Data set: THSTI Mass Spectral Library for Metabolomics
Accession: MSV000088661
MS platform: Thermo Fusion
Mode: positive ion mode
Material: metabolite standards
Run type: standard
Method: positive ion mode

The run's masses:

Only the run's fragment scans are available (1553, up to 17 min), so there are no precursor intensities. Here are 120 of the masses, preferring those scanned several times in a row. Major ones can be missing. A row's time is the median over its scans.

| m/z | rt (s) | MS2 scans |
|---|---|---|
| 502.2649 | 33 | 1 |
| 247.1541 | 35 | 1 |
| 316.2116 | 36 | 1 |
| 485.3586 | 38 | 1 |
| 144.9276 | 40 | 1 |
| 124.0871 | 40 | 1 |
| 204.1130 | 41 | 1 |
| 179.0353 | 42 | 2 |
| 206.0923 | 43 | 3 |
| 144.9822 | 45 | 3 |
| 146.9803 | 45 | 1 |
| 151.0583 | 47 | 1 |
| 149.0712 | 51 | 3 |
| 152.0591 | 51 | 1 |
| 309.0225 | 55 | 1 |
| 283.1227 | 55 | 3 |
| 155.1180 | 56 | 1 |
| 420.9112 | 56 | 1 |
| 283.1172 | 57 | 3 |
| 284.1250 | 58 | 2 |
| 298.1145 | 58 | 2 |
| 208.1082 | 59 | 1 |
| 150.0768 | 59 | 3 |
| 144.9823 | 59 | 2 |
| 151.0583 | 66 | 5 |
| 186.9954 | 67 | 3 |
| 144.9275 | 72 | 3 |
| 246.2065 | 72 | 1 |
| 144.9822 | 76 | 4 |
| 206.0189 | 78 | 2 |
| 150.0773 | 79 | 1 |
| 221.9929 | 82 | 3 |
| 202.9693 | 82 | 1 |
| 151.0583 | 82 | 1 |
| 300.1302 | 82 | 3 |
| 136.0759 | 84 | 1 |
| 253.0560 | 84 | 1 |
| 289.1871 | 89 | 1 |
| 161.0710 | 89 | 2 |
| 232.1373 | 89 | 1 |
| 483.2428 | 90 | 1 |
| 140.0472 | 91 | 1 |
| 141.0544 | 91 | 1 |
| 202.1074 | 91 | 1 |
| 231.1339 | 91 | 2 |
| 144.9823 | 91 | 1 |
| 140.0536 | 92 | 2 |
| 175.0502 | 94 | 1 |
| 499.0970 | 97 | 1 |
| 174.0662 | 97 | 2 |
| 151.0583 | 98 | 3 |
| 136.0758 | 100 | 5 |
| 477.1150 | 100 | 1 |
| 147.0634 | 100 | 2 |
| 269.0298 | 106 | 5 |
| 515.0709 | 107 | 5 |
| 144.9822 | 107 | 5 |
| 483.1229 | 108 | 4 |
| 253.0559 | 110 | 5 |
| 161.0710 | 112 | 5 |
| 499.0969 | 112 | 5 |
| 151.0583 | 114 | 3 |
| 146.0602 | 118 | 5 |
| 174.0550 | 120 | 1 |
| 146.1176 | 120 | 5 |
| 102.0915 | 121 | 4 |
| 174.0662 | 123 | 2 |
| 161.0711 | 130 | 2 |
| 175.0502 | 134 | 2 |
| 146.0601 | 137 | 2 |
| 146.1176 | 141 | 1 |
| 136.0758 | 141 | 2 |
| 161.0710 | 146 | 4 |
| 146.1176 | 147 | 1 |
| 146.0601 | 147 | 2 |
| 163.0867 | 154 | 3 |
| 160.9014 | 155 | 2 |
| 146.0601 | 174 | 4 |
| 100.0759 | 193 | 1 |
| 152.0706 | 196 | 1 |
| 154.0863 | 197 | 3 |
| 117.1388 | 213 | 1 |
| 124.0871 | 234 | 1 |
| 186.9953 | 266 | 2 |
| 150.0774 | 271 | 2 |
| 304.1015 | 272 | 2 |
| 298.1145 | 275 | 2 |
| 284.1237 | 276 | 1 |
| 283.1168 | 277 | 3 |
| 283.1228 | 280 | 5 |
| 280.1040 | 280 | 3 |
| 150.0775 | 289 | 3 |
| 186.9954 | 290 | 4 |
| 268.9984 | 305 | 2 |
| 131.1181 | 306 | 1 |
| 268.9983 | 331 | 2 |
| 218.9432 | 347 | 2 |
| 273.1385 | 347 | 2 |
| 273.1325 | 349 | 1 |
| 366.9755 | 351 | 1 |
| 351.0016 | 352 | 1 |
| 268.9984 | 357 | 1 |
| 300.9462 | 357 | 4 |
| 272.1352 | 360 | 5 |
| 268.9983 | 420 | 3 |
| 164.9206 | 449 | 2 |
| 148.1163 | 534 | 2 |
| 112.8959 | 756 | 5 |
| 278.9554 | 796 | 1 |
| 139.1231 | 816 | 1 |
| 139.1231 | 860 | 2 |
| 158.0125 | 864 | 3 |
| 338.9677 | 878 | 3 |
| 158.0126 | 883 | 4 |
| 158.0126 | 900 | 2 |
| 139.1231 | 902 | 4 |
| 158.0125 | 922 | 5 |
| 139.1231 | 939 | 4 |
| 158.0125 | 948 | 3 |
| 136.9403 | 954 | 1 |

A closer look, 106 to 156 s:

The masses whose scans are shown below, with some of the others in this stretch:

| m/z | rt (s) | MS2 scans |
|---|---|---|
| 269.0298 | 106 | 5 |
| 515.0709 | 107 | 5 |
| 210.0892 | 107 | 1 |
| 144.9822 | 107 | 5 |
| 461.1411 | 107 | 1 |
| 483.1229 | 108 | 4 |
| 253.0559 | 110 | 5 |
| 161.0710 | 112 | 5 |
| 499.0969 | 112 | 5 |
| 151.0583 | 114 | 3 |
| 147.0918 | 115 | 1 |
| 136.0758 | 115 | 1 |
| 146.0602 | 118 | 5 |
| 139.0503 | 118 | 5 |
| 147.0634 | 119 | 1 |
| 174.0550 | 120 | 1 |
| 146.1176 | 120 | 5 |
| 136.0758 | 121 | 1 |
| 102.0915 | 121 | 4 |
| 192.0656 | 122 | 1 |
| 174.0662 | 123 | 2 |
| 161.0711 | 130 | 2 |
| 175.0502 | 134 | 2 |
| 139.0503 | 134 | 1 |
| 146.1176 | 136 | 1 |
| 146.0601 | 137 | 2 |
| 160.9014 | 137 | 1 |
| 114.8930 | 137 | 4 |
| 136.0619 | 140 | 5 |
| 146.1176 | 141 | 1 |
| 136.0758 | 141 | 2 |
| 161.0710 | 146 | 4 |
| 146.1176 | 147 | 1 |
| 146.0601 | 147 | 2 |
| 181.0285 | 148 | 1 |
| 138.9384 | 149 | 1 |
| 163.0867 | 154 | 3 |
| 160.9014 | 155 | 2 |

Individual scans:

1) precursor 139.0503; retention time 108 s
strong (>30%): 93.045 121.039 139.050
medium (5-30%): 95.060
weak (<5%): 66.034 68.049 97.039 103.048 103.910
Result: Putatively Urocanic acid (C6H6N2O2, [M+H]+): [nH]1cnc(C=CC(=O)O)c1.
Annotated peaks:
  66.034: C4H4N+ (C2H3NO2 lost)
  68.049: C4H6N+ (C2HNO2 lost)
  93.045: C5H5N2+ (CH2O2 lost)
  95.060: C5H7N2+ (CO2 lost)
  97.039: C4H5N2O+ (C2H2O lost)
  121.039: C6H5N2O+ (H2O lost)
  139.050: C6H7N2O2+ (precursor)

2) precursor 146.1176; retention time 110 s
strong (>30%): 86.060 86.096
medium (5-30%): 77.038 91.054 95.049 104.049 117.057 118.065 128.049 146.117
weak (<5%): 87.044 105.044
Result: The ion is C7H16NO2+. Class: Carboxylic acids and derivatives.
Annotated peaks:
  77.038: C6H5+
  86.060: C4H8NO+ (C3H8O lost)
  86.096: C5H12N+ (C2H4O2 lost)
  146.117: C7H16NO2+ (precursor)

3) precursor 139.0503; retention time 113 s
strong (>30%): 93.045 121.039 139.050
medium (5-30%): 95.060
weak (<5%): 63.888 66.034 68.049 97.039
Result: Putatively Urocanic acid (C6H6N2O2, [M+H]+): O=C(O)C=Cc1c[nH]cn1.
Annotated peaks:
  66.034: C4H4N+ (C2H3NO2 lost)
  68.049: C4H6N+ (C2HNO2 lost)
  93.045: C5H5N2+ (CH2O2 lost)
  95.060: C5H7N2+ (CO2 lost)
  97.039: C4H5N2O+ (C2H2O lost)
  121.039: C6H5N2O+ (H2O lost)
  139.050: C6H7N2O2+ (precursor)

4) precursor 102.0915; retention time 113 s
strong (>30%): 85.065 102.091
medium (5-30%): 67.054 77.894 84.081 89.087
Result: The ion is C5H12NO+.
Annotated peaks:
  67.054: C5H7+ (H2O + NH3 lost)
  84.081: C5H10N+ (H2O lost)
  85.065: C5H9O+ (NH3 lost)
  102.091: C5H12NO+ (precursor)

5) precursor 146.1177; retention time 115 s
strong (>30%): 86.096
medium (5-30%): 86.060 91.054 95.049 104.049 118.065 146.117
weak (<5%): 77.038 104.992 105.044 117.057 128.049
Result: The ion is C7H16NO2+. Class: Carboxylic acids and derivatives.
Annotated peaks:
  86.060: C4H8NO+ (C3H8O lost)
  86.096: C5H12N+ (C2H4O2 lost)
  146.117: C7H16NO2+ (precursor)

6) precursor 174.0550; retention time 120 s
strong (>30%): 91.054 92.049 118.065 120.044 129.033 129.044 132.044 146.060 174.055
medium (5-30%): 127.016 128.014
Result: The ion is C10H8NO2+. Possibly formed in the source.
Annotated peaks:
  91.054: C7H7+ (C3HNO2 lost)
  92.049: C6H6N+ (C4H2O2 lost)
  118.065: C8H8N+ (C2O2 lost)
  120.044: C7H6NO+ (C3H2O lost)
  129.033: C9H5O+ (CH3NO lost)
  132.044: C8H6NO+ (C2H2O lost)
  146.060: C9H8NO+ (CO lost)
  174.055: C10H8NO2+ (precursor)

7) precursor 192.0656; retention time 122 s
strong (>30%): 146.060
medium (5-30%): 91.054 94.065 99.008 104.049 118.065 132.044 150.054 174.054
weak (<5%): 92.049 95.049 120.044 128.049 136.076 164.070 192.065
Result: The ion is C10H10NO3+.
Annotated peaks:
  91.054: C7H7+
  94.065: C6H8N+ (C4H2O3 lost)
  99.008: C4H3O3+ (C6H7N lost)
  104.049: C7H6N+ (C3H4O3 lost)
  118.065: C8H8N+ (C2H2O3 lost)
  120.044: C7H6NO+ (C3H4O2 lost)
  128.049: C9H6N+ (CH2O2 + H2O lost)
  132.044: C8H6NO+ (C2H4O2 lost)
  146.060: C9H8NO+ (CH2O2 lost)
  150.054: C8H8NO2+ (C2H2O lost)
  174.054: C10H8NO2+ (H2O lost)
  192.065: C10H10NO3+ (precursor)

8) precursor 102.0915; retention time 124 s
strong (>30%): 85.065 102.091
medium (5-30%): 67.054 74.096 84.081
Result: The ion is C5H12NO+.
Annotated peaks:
  67.054: C5H7+ (H2O + NH3 lost)
  74.096: C4H12N+ (CO lost)
  84.081: C5H10N+ (H2O lost)
  85.065: C5H9O+ (NH3 lost)
  102.091: C5H12NO+ (precursor)

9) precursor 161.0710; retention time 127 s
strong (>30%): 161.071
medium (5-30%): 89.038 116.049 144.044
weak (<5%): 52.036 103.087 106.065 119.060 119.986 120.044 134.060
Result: Tentatively 2-amino-1H-quinolin-4-one, Nc1cc(=O)c2ccccc2[nH]1 (C9H8N2O, [M+H]+). Class: Quinolines and derivatives.
Annotated peaks:
  89.038: C7H5+ (C2H4N2O lost)
  106.065: C7H8N+ (C2HNO lost)
  116.049: C8H6N+ (CH3NO lost)
  119.060: C7H7N2+ (C2H2O lost)
  120.044: C7H6NO+ (C2H3N lost)
  134.060: C8H8NO+ (HCN lost)
  144.044: C9H6NO+ (NH3 lost)
  161.071: C9H9N2O+ (precursor)
Chance of each structure for C9H8N2O [M+H]+:
  2-amino-1H-quinolin-4-one, Nc1cc(=O)c2ccccc2[nH]1 (67%)
  4-amino-1H-quinolin-2-one, Nc1cc(=O)[nH]c2ccccc12 (6%)
  2-methylidene-1H-quinazolin-4-one, C=C1NC(=O)c2ccccc2N1 (3%)
  not listed (24%)

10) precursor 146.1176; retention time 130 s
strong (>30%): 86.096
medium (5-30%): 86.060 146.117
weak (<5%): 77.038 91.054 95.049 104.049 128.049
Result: The ion is C7H16NO2+. Class: Carboxylic acids and derivatives.
Annotated peaks:
  86.060: C4H8NO+ (C3H8O lost)
  86.096: C5H12N+ (C2H4O2 lost)
  146.117: C7H16NO2+ (precursor)

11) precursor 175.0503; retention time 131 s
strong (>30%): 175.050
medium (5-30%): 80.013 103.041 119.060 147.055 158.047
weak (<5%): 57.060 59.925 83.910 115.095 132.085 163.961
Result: Ion C9H7N2O2+, likely [M+H]+ of C9H6N2O2; structure open.
Annotated peaks:
  80.013: C4H2NO+ (C5H5NO lost)
  103.041: C7H5N+•
  119.060: C7H7N2+ (C2O2 lost)
  147.055: C8H7N2O+ (CO lost)
  158.047: C9H6N2O+•
  175.050: C9H7N2O2+ (precursor)
Chance of each structure for C9H6N2O2 [M+H]+:
  8-aminoquinoline-5,6-dione, NC1=CC(=O)C(=O)c2cccnc21 (11%)
  2H-indazole-3,7-dicarbaldehyde, O=Cc1[nH]nc2c(C=O)cccc12 (5%)
  not listed (84%)

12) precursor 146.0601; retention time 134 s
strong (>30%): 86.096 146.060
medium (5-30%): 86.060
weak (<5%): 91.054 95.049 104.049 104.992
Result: The ion is C9H8NO+. Possibly formed in the source. Much of the strong signal is not assigned to this ion.

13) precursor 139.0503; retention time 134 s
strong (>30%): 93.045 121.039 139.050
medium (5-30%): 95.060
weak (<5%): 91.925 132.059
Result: Likely Urocanic acid, O=C(O)C=Cc1cnc[nH]1 (C6H6N2O2, [M+H]+). Class: Azoles.
Annotated peaks:
  93.045: C5H5N2+ (CH2O2 lost)
  95.060: C5H7N2+ (CO2 lost)
  121.039: C6H5N2O+ (H2O lost)
  139.050: C6H7N2O2+ (precursor)
Chance of each structure for C6H6N2O2 [M+H]+:
  Urocanic acid, O=C(O)C=Cc1cnc[nH]1 (80%)
  not listed (20%)

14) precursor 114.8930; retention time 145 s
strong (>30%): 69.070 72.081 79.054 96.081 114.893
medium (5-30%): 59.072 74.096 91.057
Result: No annotation.

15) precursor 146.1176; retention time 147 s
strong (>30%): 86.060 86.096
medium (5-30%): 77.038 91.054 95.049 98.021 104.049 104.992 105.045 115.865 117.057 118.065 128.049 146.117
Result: The ion is C7H16NO2+.
Annotated peaks:
  77.038: C6H5+
  86.060: C4H8NO+ (C3H8O lost)
  86.096: C5H12N+ (C2H4O2 lost)
  146.117: C7H16NO2+ (precursor)

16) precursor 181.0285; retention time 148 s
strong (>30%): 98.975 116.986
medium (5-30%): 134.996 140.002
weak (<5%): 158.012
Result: Probably not a sample metabolite as such: calcium adduct ion, CaC6H9N2O2+.

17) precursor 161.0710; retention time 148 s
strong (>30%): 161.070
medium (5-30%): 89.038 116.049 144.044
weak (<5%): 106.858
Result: Ion C9H9N2O+, likely [M+H]+ of C9H8N2O; structure open.
Annotated peaks:
  89.038: C7H5+ (C2H4N2O lost)
  116.049: C8H6N+ (CH3NO lost)
  144.044: C9H6NO+ (NH3 lost)
  161.070: C9H9N2O+ (precursor)

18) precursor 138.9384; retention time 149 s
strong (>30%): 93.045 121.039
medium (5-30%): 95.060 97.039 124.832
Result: No annotation.

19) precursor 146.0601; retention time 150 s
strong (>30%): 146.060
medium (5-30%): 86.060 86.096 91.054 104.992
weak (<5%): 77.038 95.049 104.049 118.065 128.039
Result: The ion is C9H8NO+. Possibly formed in the source.

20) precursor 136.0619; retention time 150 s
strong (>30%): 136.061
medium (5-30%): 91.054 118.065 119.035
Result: The ion is C5H6N5+.

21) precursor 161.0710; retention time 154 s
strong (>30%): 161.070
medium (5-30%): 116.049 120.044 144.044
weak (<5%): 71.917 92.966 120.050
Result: The ion is C9H9N2O+. This scan alone may not settle the call.
Annotated peaks:
  116.049: C8H6N+ (CH3NO lost)
  120.044: C7H6NO+ (C2H3N lost)
  144.044: C9H6NO+ (NH3 lost)
  161.070: C9H9N2O+ (precursor)

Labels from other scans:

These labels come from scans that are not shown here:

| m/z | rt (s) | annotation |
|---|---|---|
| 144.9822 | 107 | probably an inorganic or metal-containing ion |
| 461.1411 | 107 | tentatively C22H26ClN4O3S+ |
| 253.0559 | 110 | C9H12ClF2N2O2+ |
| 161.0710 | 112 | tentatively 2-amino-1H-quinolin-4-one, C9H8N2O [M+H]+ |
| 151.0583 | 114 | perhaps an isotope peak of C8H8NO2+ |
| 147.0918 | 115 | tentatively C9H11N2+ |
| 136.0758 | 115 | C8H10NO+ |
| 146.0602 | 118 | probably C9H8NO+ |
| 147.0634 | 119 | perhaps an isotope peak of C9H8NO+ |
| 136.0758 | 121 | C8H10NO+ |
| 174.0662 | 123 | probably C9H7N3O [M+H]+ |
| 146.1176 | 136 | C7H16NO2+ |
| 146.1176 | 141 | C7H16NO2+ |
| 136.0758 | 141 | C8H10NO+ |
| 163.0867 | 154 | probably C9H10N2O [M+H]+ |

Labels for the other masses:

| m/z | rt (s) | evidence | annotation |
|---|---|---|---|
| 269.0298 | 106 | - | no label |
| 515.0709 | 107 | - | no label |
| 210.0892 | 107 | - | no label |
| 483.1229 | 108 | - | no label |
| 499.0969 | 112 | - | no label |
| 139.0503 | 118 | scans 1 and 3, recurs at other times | putatively Urocanic acid, C6H6N2O2 [M+H]+ (perhaps background, or a peak's tail) |
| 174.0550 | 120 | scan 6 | C10H8NO2+ |
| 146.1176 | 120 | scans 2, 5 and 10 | C7H16NO2+ |
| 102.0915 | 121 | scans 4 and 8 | C5H12NO+ |
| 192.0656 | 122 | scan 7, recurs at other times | C10H10NO3+ (perhaps background, or a peak's tail) |
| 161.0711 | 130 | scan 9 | tentatively 2-amino-1H-quinolin-4-one, C9H8N2O [M+H]+ |
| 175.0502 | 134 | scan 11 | probably C9H6N2O2 [M+H]+ |
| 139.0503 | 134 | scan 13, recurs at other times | likely Urocanic acid, C6H6N2O2 [M+H]+ (perhaps background, or a peak's tail) |
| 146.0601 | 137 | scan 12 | probably C9H8NO+ (the spectrum may be mixed) |
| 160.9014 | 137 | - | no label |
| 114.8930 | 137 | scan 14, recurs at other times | no label (perhaps background, or a peak's tail) |
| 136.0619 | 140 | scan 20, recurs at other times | probably C5H6N5+ (perhaps background, or a peak's tail) |
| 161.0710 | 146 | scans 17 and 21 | probably C9H8N2O [M+H]+ |
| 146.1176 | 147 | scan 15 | C7H16NO2+ |
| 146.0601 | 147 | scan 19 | probably C9H8NO+ |
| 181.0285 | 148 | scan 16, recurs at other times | probably a calcium adduct ion (perhaps background, or a peak's tail) |
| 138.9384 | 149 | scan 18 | no label |
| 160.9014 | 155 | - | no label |